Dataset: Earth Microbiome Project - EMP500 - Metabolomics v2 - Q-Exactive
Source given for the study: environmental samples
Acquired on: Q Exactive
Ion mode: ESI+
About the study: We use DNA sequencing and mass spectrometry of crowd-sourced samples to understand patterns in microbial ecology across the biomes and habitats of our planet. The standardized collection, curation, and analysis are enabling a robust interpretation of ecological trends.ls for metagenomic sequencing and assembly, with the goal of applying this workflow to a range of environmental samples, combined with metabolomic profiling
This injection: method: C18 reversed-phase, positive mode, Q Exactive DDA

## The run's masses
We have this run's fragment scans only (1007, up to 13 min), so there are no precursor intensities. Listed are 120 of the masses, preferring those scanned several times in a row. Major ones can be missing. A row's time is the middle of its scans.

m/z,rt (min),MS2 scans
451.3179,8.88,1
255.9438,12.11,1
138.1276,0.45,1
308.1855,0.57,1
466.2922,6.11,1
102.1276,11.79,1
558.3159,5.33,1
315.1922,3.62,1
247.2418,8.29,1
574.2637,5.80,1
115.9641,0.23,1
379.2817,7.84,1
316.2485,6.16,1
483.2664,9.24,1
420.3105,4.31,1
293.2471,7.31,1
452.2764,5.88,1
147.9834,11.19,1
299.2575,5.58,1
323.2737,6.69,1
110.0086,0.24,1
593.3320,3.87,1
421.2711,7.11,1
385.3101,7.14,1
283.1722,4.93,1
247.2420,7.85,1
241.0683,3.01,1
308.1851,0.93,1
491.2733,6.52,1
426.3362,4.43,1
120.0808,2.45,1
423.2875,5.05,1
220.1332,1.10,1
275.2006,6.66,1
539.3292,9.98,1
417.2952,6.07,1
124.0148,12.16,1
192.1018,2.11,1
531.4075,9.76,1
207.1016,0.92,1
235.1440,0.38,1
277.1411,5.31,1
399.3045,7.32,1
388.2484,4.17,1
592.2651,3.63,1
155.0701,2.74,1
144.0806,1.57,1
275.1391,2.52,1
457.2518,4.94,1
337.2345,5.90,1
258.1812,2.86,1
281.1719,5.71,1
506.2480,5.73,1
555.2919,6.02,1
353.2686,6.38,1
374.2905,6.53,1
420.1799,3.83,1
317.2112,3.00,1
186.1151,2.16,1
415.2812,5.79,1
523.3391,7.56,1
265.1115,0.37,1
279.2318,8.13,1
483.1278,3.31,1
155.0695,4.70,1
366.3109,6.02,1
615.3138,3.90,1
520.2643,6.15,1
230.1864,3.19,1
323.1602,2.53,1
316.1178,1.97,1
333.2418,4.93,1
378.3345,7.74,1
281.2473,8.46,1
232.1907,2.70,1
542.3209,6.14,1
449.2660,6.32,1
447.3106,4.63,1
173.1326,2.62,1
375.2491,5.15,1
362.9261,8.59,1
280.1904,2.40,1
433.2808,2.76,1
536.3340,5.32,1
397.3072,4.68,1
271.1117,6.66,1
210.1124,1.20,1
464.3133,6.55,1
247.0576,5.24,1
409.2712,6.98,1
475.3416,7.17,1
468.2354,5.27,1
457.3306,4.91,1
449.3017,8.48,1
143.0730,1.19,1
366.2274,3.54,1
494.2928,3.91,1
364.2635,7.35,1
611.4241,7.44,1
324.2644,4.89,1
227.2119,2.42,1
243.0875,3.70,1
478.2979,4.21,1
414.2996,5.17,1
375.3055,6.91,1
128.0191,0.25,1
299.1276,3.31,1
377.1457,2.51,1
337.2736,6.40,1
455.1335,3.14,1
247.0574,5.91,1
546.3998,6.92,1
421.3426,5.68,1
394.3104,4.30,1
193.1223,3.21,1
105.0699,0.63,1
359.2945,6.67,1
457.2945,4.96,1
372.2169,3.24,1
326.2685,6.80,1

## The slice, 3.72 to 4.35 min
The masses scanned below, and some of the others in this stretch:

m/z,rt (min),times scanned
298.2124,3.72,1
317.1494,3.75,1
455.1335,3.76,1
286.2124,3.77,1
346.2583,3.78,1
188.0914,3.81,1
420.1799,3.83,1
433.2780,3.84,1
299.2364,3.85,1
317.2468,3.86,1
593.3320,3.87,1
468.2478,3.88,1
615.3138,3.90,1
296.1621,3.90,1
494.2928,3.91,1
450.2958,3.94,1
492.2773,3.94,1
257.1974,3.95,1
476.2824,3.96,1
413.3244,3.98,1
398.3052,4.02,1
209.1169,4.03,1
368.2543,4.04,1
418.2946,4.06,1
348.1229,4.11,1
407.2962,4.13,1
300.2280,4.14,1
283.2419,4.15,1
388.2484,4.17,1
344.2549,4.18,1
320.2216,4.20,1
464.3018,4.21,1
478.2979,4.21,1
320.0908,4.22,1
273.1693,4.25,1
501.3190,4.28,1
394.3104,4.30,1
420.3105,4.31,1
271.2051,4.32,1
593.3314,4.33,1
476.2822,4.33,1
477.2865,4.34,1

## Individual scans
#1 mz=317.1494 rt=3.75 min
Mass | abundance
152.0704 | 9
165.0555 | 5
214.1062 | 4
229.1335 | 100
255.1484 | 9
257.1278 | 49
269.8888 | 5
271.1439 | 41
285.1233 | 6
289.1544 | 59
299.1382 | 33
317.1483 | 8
Ion C17H21N2O4+, likely [M+H]+ of C17H20N2O4; structure open. Class: Tetrapyrroles and derivatives.
Structure candidates for C17H20N2O4 [M+H]+, most likely first: CCC1=C(C)C(=O)NC1=Cc1[nH]c(C=O)c(CCC(=O)O)c1C (in silico) 0.11; CCC1=C(C)C(=Cc2[nH]c(C=O)c(CCC(=O)O)c2C)NC1=O (in silico) 0.05; something else 0.84
Fragment ions: m/z 152.0704 C8H10NO2+; m/z 165.0555 C9H9O3+; m/z 229.1335 C14H17N2O+ (C3H4O3 lost); m/z 255.1484 C16H19N2O+ (CH2O3 lost); m/z 257.1278 C15H17N2O2+ (C2H4O2 lost); m/z 271.1439 C16H19N2O2+ (CH2O2 lost); m/z 285.1233 C16H17N2O3+ (CH4O lost); m/z 289.1544 C16H21N2O3+ (CO lost); m/z 299.1382 C17H19N2O3+ (H2O lost); m/z 317.1483 precursor

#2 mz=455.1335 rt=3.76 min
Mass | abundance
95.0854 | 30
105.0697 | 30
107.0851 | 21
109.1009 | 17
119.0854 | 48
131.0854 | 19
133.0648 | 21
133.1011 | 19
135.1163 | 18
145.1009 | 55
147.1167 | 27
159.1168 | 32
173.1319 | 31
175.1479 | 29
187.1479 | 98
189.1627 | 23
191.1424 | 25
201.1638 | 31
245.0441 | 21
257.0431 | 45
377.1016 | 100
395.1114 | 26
Tentative composition C24H23O9+. A better scan would help confirm this.
Fragment ions: m/z 95.0854 C7H11+; m/z 105.0697 C8H9+; m/z 107.0851 C8H11+; m/z 109.1009 C8H13+; m/z 119.0854 C9H11+; m/z 131.0854 C10H11+; m/z 133.0648 C9H9O+; m/z 133.1011 C10H13+; m/z 135.1163 C10H15+; m/z 145.1009 C11H13+; m/z 147.1167 C11H15+; m/z 159.1168 C12H15+; m/z 173.1319 C13H17+; m/z 245.0441 C13H9O5+; m/z 377.1016 C22H17O6+ (C2H6O3 lost); m/z 395.1114 C22H19O7+ (C2H4O2 lost)

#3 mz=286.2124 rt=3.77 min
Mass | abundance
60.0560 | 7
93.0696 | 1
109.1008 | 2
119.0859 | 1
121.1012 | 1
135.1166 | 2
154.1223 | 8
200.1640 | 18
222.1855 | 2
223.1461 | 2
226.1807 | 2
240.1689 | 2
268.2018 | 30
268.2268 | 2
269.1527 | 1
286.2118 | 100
Ion C14H28N3O3+, likely [M+H]+ of C14H27N3O3; structure open.
Fragment ions: m/z 93.0696 C7H9+; m/z 109.1008 C8H13+; m/z 135.1166 C10H15+; m/z 154.1223 C9H16NO+; m/z 200.1640 C11H22NO2+ (C3H6N2O lost); m/z 226.1807 C13H24NO2+ (CH4N2O lost); m/z 268.2018 C14H26N3O2+ (H2O lost); m/z 286.2118 precursor

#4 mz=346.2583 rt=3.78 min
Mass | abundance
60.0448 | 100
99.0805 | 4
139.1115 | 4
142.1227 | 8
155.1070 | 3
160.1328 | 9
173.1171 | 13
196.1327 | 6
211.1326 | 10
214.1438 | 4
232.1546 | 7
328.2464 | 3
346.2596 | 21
Tentative composition C18H36NO5+. A better scan would help confirm this.
Fragment ions: m/z 60.0448 C2H6NO+; m/z 139.1115 C9H15O+; m/z 142.1227 C8H16NO+; m/z 160.1328 C8H18NO2+; m/z 173.1171 C9H17O3+; m/z 232.1546 C11H22NO4+; m/z 346.2596 precursor

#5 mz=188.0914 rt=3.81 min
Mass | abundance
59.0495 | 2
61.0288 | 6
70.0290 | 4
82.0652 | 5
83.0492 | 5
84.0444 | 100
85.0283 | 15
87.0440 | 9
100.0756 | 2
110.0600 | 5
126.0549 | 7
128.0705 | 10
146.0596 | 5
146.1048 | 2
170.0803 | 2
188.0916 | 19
Composition C8H14NO4+; not identified further. Class: Organooxygen compounds.
Fragment ions: m/z 61.0288 C2H5O2+; m/z 82.0652 C5H8N+; m/z 83.0492 C5H7O+; m/z 84.0444 C4H6NO+; m/z 85.0283 C4H5O2+; m/z 87.0440 C4H7O2+; m/z 110.0600 C6H8NO+ (C2H6O3 lost); m/z 126.0549 C6H8NO2+ (C2H6O2 lost); m/z 128.0705 C6H10NO2+ (C2H4O2 lost); m/z 188.0916 precursor

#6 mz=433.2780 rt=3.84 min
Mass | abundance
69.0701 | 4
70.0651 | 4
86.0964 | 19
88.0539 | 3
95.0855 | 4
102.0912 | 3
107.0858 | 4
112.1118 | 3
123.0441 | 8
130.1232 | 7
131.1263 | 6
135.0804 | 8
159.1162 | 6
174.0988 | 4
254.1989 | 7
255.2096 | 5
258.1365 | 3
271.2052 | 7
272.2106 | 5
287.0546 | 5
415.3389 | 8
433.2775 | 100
By mass alone: 159.1162 C12H15+, 135.0804 C9H11O+, 130.1232 C7H16NO+, 123.0441 C7H7O2+, 112.1118 C7H14N+, 107.0858 C8H11+, 102.0912 C5H12NO+, 95.0855 C7H11+, 86.0964 C5H12N+, 70.0651 C4H8N+, 69.0701 C5H9+. Possible markers: 86.0964 (leucine or isoleucine immonium), 70.0651 (proline immonium).

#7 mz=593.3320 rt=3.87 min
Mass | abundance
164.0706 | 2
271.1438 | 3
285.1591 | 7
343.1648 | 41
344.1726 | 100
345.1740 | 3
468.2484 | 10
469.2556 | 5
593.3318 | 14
Ion C33H45N4O6+, likely [M+H]+ of C33H44N4O6; structure open. Class: Tetrapyrroles and derivatives.
Structure candidates for C33H44N4O6 [M+H]+, most likely first: CCC1=C(C)C(Cc2[nH]c(C=C3N=C(CC4NC(=O)C(C)C4CC)C(C)=C3CCC(=O)O)c(CCC(=O)O)c2C)NC1=O (in silico) 0.16; something else 0.84
Fragment ions: m/z 285.1591 C17H21N2O2+; m/z 343.1648 C19H23N2O4+; m/z 344.1726 C19H24N2O4+•; m/z 468.2484 C26H34N3O5+; m/z 593.3318 precursor

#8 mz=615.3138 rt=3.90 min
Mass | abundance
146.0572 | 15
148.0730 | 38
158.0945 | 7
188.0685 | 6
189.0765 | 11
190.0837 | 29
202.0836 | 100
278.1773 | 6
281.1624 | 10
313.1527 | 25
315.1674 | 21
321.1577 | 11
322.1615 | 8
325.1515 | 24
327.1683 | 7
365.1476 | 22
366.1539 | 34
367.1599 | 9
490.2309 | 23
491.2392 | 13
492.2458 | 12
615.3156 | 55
Comes out with scan 7, and the two masses fit one molecule, C33H44N4O6, as [M+H]+ there and [M+Na]+ here. [M+Na]+ of C33H44N4O6; best candidate, uncertain: Urobilinogen, CCC1=C(C)C(Cc2[nH]c(Cc3[nH]c(CC4NC(=O)C(C)=C4CC)c(C)c3CCC(=O)O)c(CCC(=O)O)c2C)NC1=O. Class: Tetrapyrroles and derivatives.
Structure candidates for C33H44N4O6 [M+Na]+, most likely first: Urobilinogen, CCC1=C(C)C(Cc2[nH]c(Cc3[nH]c(CC4NC(=O)C(C)=C4CC)c(C)c3CCC(=O)O)c(CCC(=O)O)c2C)NC1=O 0.63; CCC1=C(C)C(Cc2[nH]c(Cc3[nH]c(CC4NC(=O)C(CC)=C4C)c(C)c3CCC(=O)O)c(CCC(=O)O)c2C)NC1=O 0.04; something else 0.33
Fragment ions: m/z 146.0572 C7H9NNaO+; m/z 148.0730 C7H11NNaO+; m/z 158.0945 C9H13NNa+; m/z 188.0685 C9H11NNaO2+; m/z 190.0837 C9H13NNaO2+; m/z 202.0836 C10H13NNaO2+; m/z 281.1624 C16H22N2NaO+; m/z 313.1527 C16H22N2NaO3+; m/z 315.1674 C16H24N2NaO3+; m/z 321.1577 C18H22N2NaO2+; m/z 322.1615 C15H25NNaO5+; m/z 327.1683 C17H24N2NaO3+; m/z 365.1476 C19H22N2NaO4+; m/z 490.2309 C26H33N3NaO5+; m/z 491.2392 C28H36NaO6+; m/z 492.2458 C26H35N3NaO5+; m/z 615.3156 precursor

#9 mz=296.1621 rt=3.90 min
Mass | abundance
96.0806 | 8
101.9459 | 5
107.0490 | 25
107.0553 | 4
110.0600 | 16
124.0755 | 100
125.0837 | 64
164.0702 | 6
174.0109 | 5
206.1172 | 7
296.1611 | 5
Candidate ion formulas, none certain: C12H27NO5P+, score 0.72. Top candidate: [M+H]+ of C12H26NO5P. If C12H27NO5P+: assigned product ions: 206.1172 C12H16NO2+, 164.0702 C9H10NO2+, 124.0755 C7H10NO+, 110.0600 C6H8NO+, 107.0490 C7H7O+, 96.0806 C6H10N+.

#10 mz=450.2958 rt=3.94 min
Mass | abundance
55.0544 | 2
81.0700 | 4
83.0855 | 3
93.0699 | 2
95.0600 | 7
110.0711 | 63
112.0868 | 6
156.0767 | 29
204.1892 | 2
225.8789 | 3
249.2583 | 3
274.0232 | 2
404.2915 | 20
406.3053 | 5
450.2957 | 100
Ion C24H40N3O5+, likely [M+H]+ of C24H39N3O5; structure open. Class: Carboxylic acids and derivatives.
Fragment ions: m/z 81.0700 C6H9+; m/z 83.0855 C6H11+; m/z 95.0600 C5H7N2+; m/z 110.0711 C5H8N3+; m/z 112.0868 C5H10N3+; m/z 156.0767 C6H10N3O2+; m/z 249.2583 C18H33+; m/z 404.2915 C23H38N3O3+ (CH2O2 lost); m/z 406.3053 C23H40N3O3+ (CO2 lost); m/z 450.2957 precursor

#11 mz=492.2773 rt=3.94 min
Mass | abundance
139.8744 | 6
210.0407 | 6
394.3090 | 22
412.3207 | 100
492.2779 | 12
Composition C27H42NO5S+; not identified further.
Fragment ions: m/z 394.3090 C27H40NO+ (H2O4S lost); m/z 412.3207 C27H42NO2+ (SO3 lost); m/z 492.2779 precursor

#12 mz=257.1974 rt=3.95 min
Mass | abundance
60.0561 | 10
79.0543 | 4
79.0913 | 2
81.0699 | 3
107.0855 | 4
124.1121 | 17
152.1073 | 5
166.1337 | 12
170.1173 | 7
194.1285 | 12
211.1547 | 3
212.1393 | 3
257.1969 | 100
Candidate ion formulas, none certain: C12H25N4O2+, score 0.61. Top candidate: [M+H]+ of C12H24N4O2. If C12H25N4O2+: fragments: 212.1393 C10H18N3O2+, 211.1547 C10H19N4O+, 194.1285 C10H16N3O+, 170.1173 C9H16NO2+, 166.1337 C9H16N3+, 152.1073 C9H14NO+, 124.1121 C8H14N+, 107.0855 C8H11+, 81.0699 C6H9+, 79.0543 C6H7+. Mass differences fit C2H7N to 212.1393, C2H6O to 211.1547, C3H9NO2 to 166.1337.

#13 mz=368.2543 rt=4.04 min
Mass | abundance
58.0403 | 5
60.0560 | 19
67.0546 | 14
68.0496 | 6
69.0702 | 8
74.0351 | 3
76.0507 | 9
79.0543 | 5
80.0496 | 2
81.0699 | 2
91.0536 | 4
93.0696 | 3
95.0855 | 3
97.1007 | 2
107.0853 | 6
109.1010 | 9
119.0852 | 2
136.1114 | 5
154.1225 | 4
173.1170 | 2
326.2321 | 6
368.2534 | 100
Tentative composition C19H34N3O4+.
Fragment ions: m/z 67.0546 C5H7+; m/z 68.0496 C4H6N+; m/z 69.0702 C5H9+; m/z 79.0543 C6H7+; m/z 80.0496 C5H6N+; m/z 81.0699 C6H9+; m/z 91.0536 C7H7+; m/z 93.0696 C7H9+; m/z 95.0855 C7H11+; m/z 97.1007 C7H13+; m/z 107.0853 C8H11+; m/z 109.1010 C8H13+; m/z 119.0852 C9H11+; m/z 136.1114 C9H14N+; m/z 154.1225 C9H16NO+; m/z 173.1170 C9H17O3+; m/z 326.2321 C18H32NO4+ (CH2N2 lost); m/z 368.2534 precursor

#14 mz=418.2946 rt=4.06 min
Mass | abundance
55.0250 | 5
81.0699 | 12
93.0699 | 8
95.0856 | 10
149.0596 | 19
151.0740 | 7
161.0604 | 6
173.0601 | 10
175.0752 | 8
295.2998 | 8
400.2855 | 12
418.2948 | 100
Composition C25H40NO4+; not identified further.
Fragment ions: m/z 81.0699 C6H9+; m/z 93.0699 C7H9+; m/z 95.0856 C7H11+; m/z 149.0596 C9H9O2+; m/z 161.0604 C10H9O2+; m/z 173.0601 C11H9O2+; m/z 175.0752 C11H11O2+; m/z 400.2855 C25H38NO3+ (H2O lost); m/z 418.2948 precursor

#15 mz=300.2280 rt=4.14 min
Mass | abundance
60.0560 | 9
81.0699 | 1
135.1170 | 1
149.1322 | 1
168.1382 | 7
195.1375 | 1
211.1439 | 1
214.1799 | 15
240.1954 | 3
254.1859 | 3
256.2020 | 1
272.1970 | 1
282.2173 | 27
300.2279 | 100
Tentative composition C15H30N3O3+.
Fragment ions: m/z 149.1322 C11H17+; m/z 168.1382 C10H18NO+; m/z 214.1799 C12H24NO2+ (C3H6N2O lost); m/z 240.1954 C14H26NO2+ (CH4N2O lost); m/z 254.1859 C13H24N3O2+ (C2H6O lost); m/z 256.2020 C13H26N3O2+ (C2H4O lost); m/z 282.2173 C15H28N3O2+ (H2O lost); m/z 300.2279 precursor

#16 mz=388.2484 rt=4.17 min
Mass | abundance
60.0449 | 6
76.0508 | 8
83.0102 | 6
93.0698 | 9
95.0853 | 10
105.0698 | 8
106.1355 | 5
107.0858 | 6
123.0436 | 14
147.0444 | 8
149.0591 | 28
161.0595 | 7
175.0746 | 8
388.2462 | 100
Tentative composition C23H34NO4+.
Structure candidates for C23H33NO4 [M+H]+, most likely first: CCCCC(C)(C)C(O)C=CC1CCC(=O)N1CCc1ccc(C(=O)O)cc1 0.18; CCCCC(O)(CC)CC=CC1CCC(=O)N1CCc1ccc(C(=O)O)cc1 0.06; CCCCC(O)(CC)CC=CC1CCC(=O)N1CCc1ccccc1C(=O)O 0.05; something else 0.71
Fragment ions: m/z 60.0449 C2H6NO+; m/z 93.0698 C7H9+; m/z 95.0853 C7H11+; m/z 105.0698 C8H9+; m/z 107.0858 C8H11+; m/z 123.0436 C7H7O2+; m/z 147.0444 C9H7O2+; m/z 149.0591 C9H9O2+; m/z 161.0595 C10H9O2+; m/z 175.0746 C11H11O2+; m/z 388.2462 precursor

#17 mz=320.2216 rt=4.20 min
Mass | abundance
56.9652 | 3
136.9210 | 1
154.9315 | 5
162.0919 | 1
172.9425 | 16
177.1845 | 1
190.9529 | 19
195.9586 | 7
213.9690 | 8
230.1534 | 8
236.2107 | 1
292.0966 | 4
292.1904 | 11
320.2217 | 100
Tentative composition C19H30NO3+.

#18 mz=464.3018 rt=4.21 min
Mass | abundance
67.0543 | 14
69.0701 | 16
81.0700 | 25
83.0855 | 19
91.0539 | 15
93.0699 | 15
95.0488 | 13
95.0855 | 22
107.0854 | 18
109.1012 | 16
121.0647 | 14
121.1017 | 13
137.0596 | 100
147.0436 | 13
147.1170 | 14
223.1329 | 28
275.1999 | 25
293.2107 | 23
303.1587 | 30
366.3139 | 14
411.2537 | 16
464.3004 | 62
Candidate ion formulas, none certain: C26H42NO6+, score 0.36. By mass alone: 147.1170 C11H15+, 121.1017 C9H13+, 121.0647 C8H9O+, 109.1012 C8H13+, 107.0854 C8H11+, 95.0855 C7H11+, 95.0488 C6H7O+, 93.0699 C7H9+, 91.0539 C7H7+, 83.0855 C6H11+, 81.0700 C6H9+, 69.0701 C5H9+, 67.0543 C5H7+.

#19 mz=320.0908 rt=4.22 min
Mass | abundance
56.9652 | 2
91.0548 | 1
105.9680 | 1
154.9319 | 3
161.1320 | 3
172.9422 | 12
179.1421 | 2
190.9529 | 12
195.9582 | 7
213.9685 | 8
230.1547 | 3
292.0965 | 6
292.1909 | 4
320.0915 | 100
Mass differences fit CO to 292.0965.

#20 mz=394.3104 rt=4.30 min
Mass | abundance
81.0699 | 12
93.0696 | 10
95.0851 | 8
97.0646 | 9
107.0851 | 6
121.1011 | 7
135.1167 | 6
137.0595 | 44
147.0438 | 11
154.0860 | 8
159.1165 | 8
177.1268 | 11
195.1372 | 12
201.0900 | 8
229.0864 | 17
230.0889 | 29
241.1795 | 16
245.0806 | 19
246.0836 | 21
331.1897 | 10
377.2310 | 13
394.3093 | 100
By mass alone: 159.1165 C12H15+, 154.0860 C8H12NO2+, 135.1167 C10H15+, 121.1011 C9H13+, 107.0851 C8H11+, 97.0646 C6H9O+, 95.0851 C7H11+, 93.0696 C7H9+, 81.0699 C6H9+.

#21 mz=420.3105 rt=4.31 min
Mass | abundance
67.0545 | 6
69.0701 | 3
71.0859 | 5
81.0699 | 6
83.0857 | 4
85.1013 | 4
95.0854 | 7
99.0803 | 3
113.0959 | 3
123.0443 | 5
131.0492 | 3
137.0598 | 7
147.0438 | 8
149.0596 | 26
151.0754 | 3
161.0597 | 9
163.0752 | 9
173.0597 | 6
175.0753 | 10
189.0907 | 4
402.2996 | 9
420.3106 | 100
Composition C25H42NO4+; not identified further.
Fragment ions: m/z 67.0545 C5H7+; m/z 69.0701 C5H9+; m/z 71.0859 C5H11+; m/z 81.0699 C6H9+; m/z 83.0857 C6H11+; m/z 85.1013 C6H13+; m/z 95.0854 C7H11+; m/z 99.0803 C6H11O+; m/z 113.0959 C7H13O+; m/z 123.0443 C7H7O2+; m/z 131.0492 C9H7O+; m/z 137.0598 C8H9O2+; m/z 147.0438 C9H7O2+; m/z 149.0596 C9H9O2+; m/z 151.0754 C9H11O2+; m/z 161.0597 C10H9O2+; m/z 163.0752 C10H11O2+; m/z 173.0597 C11H9O2+; m/z 175.0753 C11H11O2+; m/z 189.0907 C12H13O2+; m/z 402.2996 C25H40NO3+ (H2O lost); m/z 420.3106 precursor

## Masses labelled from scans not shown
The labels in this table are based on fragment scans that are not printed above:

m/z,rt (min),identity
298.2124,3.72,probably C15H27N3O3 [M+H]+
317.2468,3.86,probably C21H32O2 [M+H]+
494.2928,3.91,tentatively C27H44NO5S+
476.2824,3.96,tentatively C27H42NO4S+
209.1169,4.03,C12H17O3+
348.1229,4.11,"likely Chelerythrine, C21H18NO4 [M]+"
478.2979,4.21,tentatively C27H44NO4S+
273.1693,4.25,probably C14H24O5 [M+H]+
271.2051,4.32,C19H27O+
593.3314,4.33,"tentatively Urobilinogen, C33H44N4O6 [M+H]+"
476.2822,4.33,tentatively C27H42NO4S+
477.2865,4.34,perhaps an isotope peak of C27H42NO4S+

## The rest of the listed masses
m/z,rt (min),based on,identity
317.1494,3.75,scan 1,probably C17H20N2O4 [M+H]+
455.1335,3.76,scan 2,tentatively C24H23O9+
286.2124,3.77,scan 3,probably C14H27N3O3 [M+H]+
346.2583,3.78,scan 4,tentatively C18H36NO5+
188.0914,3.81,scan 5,C8H14NO4+
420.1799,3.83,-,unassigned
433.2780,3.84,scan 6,unassigned
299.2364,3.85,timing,probably [M+H-H2O]+ of the molecule that gives 317.2468 (C21H32O2)
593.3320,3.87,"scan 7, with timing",probably [M+H]+ of the molecule that gives 615.3138 (tentatively Urobilinogen)
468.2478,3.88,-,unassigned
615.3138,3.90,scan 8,"tentatively Urobilinogen, C33H44N4O6 [M+Na]+"
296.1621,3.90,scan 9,unassigned
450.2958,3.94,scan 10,probably C24H39N3O5 [M+H]+
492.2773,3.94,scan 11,C27H42NO5S+
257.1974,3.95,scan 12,unassigned
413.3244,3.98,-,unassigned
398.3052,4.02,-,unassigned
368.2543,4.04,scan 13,tentatively C19H34N3O4+
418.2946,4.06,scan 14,C25H40NO4+
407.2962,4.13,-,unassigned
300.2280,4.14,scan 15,tentatively C15H30N3O3+
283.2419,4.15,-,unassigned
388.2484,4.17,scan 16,tentatively C23H34NO4+
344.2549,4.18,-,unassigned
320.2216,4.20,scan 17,tentatively C19H30NO3+
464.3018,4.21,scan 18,unassigned
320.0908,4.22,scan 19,unassigned
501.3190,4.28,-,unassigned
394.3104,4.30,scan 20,unassigned
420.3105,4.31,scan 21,C25H42NO4+

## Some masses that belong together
- At 3.86 min, 2 masses probably come from one molecule, C21H32O2: 317.2468 [M+H]+ and 299.2364 [M+H-H2O]+.
- At 3.90 min, 2 masses probably come from one molecule, tentatively Urobilinogen (C33H44N4O6): 615.3138 [M+Na]+ and 593.3320 [M+H]+.